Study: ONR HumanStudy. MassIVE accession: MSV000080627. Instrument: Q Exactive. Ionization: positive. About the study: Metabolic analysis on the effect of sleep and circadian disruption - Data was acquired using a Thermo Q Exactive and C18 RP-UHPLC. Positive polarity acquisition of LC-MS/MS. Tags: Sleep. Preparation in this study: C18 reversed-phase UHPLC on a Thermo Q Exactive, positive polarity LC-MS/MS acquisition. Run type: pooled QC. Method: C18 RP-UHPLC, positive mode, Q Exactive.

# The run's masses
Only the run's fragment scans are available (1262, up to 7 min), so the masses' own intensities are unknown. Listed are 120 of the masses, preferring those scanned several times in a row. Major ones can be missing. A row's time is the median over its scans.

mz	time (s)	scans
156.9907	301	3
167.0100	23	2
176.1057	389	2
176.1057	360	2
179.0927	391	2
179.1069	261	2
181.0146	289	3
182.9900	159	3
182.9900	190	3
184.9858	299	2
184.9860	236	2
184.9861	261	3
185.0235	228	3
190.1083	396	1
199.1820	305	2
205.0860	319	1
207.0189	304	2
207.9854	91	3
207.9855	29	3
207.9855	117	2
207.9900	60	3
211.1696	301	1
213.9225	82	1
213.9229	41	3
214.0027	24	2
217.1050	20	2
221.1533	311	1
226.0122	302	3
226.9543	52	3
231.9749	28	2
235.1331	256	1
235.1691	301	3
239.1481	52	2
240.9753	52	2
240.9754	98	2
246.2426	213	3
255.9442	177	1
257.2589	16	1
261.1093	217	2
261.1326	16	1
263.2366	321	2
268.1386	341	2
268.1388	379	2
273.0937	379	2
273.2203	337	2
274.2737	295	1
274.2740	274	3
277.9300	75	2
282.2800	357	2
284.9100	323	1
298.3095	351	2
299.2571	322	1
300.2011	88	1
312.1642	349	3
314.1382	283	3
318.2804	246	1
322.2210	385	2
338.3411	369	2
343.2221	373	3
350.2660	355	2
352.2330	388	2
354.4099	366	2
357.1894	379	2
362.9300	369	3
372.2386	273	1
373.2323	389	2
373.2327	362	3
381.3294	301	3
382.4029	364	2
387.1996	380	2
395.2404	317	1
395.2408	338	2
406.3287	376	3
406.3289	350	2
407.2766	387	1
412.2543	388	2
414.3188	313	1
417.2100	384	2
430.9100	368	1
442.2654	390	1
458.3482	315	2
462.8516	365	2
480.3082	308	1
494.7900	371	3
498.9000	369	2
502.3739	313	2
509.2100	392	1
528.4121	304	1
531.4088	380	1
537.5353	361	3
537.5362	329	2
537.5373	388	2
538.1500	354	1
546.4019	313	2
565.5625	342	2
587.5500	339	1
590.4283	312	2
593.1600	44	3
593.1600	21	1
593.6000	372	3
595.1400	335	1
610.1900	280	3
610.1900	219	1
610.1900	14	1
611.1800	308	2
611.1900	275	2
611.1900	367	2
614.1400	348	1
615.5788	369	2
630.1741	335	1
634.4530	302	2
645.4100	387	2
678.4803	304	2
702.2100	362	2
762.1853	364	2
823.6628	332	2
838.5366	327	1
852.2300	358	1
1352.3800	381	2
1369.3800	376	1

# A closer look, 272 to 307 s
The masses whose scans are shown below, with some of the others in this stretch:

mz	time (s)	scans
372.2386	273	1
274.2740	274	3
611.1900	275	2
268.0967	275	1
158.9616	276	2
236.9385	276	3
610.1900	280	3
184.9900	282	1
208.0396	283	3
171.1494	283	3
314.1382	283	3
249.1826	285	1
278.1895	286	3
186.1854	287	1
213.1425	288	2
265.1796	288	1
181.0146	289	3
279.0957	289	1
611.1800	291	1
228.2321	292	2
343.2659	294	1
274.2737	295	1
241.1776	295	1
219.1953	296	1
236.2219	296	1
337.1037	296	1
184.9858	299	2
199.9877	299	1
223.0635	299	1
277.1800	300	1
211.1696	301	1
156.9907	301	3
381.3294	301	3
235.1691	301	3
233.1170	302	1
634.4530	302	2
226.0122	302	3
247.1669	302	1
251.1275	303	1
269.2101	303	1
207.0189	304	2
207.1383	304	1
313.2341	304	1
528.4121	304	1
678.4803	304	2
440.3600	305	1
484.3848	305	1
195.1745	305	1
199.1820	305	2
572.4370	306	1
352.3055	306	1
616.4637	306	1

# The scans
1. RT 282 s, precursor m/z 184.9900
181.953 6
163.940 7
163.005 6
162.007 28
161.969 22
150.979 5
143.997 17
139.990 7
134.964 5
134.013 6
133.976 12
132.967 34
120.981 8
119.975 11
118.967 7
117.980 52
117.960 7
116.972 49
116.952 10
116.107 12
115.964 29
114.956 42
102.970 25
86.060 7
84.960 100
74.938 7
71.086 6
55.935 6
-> Reads as inorganic or metal-containing ion.

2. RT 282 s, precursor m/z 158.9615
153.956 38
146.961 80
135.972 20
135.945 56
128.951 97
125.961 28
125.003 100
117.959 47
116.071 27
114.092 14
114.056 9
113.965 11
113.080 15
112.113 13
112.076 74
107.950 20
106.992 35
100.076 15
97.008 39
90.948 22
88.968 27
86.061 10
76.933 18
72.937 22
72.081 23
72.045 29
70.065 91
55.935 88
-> Reads as salt cluster ion.

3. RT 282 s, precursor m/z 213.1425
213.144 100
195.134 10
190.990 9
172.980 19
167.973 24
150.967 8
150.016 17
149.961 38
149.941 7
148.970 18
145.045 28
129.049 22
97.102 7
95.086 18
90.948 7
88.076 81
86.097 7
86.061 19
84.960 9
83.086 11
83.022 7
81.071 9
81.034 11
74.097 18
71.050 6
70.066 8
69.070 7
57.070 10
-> No annotation.

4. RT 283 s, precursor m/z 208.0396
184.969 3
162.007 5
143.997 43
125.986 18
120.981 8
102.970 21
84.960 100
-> Likely calcium adduct ion: CaC7H10N3O2+.

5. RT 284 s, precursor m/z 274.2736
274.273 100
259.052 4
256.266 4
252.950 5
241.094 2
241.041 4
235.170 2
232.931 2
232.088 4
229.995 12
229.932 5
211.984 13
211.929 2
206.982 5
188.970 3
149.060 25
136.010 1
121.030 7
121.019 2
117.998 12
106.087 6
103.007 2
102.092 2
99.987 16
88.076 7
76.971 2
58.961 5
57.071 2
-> Ion formula probably C16H36NO2+.

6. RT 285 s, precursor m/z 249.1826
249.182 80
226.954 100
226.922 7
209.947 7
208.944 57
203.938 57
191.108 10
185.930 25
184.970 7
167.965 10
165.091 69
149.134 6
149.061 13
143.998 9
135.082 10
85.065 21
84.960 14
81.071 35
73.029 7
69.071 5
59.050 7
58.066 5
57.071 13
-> Unknown.

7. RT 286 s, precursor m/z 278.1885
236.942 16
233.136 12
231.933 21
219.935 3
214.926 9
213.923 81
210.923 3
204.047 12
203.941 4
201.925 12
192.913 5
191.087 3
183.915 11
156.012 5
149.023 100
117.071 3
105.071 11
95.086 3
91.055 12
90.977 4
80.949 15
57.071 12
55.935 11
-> Ion formula probably C20H24N+. Much of the strong signal is not assigned to this ion.

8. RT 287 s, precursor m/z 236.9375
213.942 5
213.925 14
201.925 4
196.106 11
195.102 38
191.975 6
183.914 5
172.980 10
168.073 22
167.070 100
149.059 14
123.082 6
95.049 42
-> Reads as inorganic or metal-containing ion. A better scan would help confirm this.

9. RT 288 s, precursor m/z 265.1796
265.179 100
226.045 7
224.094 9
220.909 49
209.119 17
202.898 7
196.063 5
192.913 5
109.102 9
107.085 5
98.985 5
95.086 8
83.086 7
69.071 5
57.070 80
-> No annotation.

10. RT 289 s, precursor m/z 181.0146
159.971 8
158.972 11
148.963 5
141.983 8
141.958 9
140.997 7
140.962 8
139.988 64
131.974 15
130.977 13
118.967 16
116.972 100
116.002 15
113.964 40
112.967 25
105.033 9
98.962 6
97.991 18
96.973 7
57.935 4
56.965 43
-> Reads as inorganic or metal-containing ion.

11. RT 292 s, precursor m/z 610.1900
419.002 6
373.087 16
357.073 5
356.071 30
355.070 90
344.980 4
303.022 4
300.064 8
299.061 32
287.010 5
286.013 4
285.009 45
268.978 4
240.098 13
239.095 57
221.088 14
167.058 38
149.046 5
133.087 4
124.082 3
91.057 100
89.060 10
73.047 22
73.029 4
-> Reads as siloxane background ion.

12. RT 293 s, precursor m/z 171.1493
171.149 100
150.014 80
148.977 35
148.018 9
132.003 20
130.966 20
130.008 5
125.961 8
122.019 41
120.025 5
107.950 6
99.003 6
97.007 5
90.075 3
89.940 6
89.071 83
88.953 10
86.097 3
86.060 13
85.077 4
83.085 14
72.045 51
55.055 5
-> Unknown.

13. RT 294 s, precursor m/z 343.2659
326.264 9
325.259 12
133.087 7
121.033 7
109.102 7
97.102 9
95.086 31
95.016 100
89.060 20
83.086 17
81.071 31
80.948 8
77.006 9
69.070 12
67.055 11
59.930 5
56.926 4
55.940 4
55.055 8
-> Ion formula probably C20H39O2S+.
Peaks: 55.055 C4H7+ | 67.055 C5H7+ | 69.070 C5H9+ | 77.006 C2H5OS+ | 81.071 C6H9+ | 83.086 C6H11+ | 95.016 C2H7O2S+ | 95.086 C7H11+ | 97.102 C7H13+ | 109.102 C8H13+ | 121.033 C4H9O2S+
Ranked candidates for C20H38O2S [M+H]+: 0.16 CCCCCC=CCC=CCCCCCCCCS(=O)CCO (in silico) | 0.84 none of these

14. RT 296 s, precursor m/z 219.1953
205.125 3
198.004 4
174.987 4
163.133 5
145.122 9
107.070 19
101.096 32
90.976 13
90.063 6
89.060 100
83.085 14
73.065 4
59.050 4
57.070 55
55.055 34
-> Composition C12H27O3+; not identified further.
Peaks: 55.055 C4H7+ | 57.070 C4H9+ | 59.050 C3H7O+ | 83.085 C6H11+ | 101.096 C6H13O+ | 107.070 C4H11O3+ | 145.122 C8H17O2+ (C4H10O lost) | 163.133 C8H19O3+ (C4H8 lost)

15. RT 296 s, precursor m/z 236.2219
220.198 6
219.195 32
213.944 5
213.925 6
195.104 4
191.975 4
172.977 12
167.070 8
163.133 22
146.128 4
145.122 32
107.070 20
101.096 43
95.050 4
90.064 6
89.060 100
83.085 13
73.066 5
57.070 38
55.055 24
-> Likely 1-[2-(2-butoxyethoxy)ethoxy]butane, CCCCOCCOCCOCCCC (C12H26O3, [M+NH4]+).
Peaks: 55.055 C4H7+ | 57.070 C4H9+ (piece *CCCC) | 73.066 C4H9O+ (piece *OCCCC) | 83.085 C6H11+ | 101.096 C6H13O+ (piece *CCOCCCC) | 107.070 C4H11O3+ | 163.133 C8H19O3+ (piece *OCCOCCOCCCC) | 219.195 C12H27O3+ (NH3 lost)
Ranked candidates for C12H26O3 [M+NH4]+: 0.75 1-[2-(2-butoxyethoxy)ethoxy]butane, CCCCOCCOCCOCCCC | 0.25 none of these

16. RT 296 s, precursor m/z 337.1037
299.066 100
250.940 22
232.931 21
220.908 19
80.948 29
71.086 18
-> Ranked ion formulas (unconfirmed): C15H17N2O7+ 0.08.

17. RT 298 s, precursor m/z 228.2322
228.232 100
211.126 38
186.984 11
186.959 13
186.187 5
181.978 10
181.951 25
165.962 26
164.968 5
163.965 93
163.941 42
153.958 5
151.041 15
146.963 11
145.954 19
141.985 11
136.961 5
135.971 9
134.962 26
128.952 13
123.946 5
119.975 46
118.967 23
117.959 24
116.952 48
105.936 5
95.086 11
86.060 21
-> Reads as inorganic or metal-containing ion. A better scan would help confirm this.

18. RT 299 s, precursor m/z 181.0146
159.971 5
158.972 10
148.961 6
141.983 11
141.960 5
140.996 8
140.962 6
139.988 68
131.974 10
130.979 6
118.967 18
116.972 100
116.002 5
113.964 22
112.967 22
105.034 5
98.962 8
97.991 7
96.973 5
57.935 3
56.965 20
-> Reads as inorganic or metal-containing ion.

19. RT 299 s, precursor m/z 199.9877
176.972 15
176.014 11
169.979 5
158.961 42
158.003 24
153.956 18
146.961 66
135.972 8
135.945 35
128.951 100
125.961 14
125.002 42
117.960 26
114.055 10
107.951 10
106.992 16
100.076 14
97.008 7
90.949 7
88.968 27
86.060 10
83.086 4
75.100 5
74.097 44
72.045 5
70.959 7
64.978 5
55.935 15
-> Reads as inorganic or metal-containing ion.

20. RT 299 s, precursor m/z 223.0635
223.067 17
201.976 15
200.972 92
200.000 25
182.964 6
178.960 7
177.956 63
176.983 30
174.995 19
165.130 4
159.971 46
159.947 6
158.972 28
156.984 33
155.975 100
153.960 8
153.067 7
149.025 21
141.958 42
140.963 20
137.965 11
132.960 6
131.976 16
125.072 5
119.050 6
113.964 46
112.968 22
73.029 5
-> Reads as inorganic or metal-containing ion.

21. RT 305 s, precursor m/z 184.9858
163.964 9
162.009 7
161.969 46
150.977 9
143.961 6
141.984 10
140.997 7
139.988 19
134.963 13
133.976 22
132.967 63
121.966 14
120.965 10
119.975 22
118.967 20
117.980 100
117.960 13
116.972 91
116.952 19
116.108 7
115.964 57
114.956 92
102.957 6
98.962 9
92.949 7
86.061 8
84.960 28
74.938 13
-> Reads as inorganic or metal-containing ion.

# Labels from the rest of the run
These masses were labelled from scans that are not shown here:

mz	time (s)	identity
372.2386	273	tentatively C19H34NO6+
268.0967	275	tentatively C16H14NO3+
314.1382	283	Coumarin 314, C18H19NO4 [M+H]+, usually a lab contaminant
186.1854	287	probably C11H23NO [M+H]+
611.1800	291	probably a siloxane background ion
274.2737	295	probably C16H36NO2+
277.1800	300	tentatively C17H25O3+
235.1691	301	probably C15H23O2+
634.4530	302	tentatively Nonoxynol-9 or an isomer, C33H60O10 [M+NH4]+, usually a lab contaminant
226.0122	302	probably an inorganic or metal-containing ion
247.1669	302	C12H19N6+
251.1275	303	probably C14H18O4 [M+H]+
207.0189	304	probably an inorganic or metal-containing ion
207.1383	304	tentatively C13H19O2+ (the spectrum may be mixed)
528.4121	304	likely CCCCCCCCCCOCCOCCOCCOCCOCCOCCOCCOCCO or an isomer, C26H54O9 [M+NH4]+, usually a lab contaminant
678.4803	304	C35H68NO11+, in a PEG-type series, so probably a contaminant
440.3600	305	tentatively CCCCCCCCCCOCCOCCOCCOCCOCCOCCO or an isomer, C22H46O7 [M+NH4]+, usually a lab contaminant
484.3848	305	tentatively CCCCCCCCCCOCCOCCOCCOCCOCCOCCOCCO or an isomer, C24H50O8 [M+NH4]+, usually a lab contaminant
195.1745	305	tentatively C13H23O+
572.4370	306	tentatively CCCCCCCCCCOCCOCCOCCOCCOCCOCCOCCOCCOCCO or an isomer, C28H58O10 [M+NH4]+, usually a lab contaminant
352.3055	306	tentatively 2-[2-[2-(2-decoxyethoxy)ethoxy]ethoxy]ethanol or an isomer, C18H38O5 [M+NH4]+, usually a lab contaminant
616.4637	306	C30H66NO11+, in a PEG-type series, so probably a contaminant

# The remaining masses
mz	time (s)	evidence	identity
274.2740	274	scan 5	tentatively C16H36NO2+
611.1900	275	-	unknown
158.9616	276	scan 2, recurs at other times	probably a salt cluster ion (perhaps background, or a peak's tail)
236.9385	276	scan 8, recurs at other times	probably an inorganic or metal-containing ion (perhaps background, or a peak's tail)
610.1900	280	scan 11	probably a siloxane background ion
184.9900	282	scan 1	probably an inorganic or metal-containing ion
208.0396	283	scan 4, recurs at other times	probably a calcium adduct ion (perhaps background, or a peak's tail)
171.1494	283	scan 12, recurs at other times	unknown (perhaps background, or a peak's tail)
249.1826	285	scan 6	unknown
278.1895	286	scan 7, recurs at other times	tentatively C20H24N+ (the spectrum may be mixed) (perhaps background, or a peak's tail)
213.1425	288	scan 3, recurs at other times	unknown (perhaps background, or a peak's tail)
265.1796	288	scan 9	unknown
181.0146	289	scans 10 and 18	probably an inorganic or metal-containing ion
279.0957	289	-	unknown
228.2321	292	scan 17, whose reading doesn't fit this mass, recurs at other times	unknown (perhaps background, or a peak's tail)
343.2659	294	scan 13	tentatively C20H39O2S+
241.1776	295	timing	probably [M+Na]+ of the molecule that gives 236.2219 (likely 1-[2-(2-butoxyethoxy)ethoxy]butane), usually a lab contaminant
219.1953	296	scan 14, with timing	probably [M+H]+ of the molecule that gives 236.2219 (likely 1-[2-(2-butoxyethoxy)ethoxy]butane), usually a lab contaminant
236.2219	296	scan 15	likely 1-[2-(2-butoxyethoxy)ethoxy]butane, C12H26O3 [M+NH4]+, usually a lab contaminant
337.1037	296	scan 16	unknown
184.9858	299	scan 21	probably an inorganic or metal-containing ion
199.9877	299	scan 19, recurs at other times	probably an inorganic or metal-containing ion (perhaps background, or a peak's tail)
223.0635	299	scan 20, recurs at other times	probably an inorganic or metal-containing ion (perhaps background, or a peak's tail)
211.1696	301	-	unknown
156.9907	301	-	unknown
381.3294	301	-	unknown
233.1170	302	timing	probably [M+H-H2O]+ of the molecule that gives 251.1275 (C14H18O4)
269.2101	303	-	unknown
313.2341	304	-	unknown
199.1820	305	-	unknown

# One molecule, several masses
- At 296 s, 3 masses probably come from one molecule, likely 1-[2-(2-butoxyethoxy)ethoxy]butane (C12H26O3), usually a lab contaminant: 236.2219 [M+NH4]+, 219.1953 [M+H]+ and 241.1776 [M+Na]+.
- At 303 s, 2 masses probably come from one molecule, C14H18O4: 251.1275 [M+H]+ and 233.1170 [M+H-H2O]+.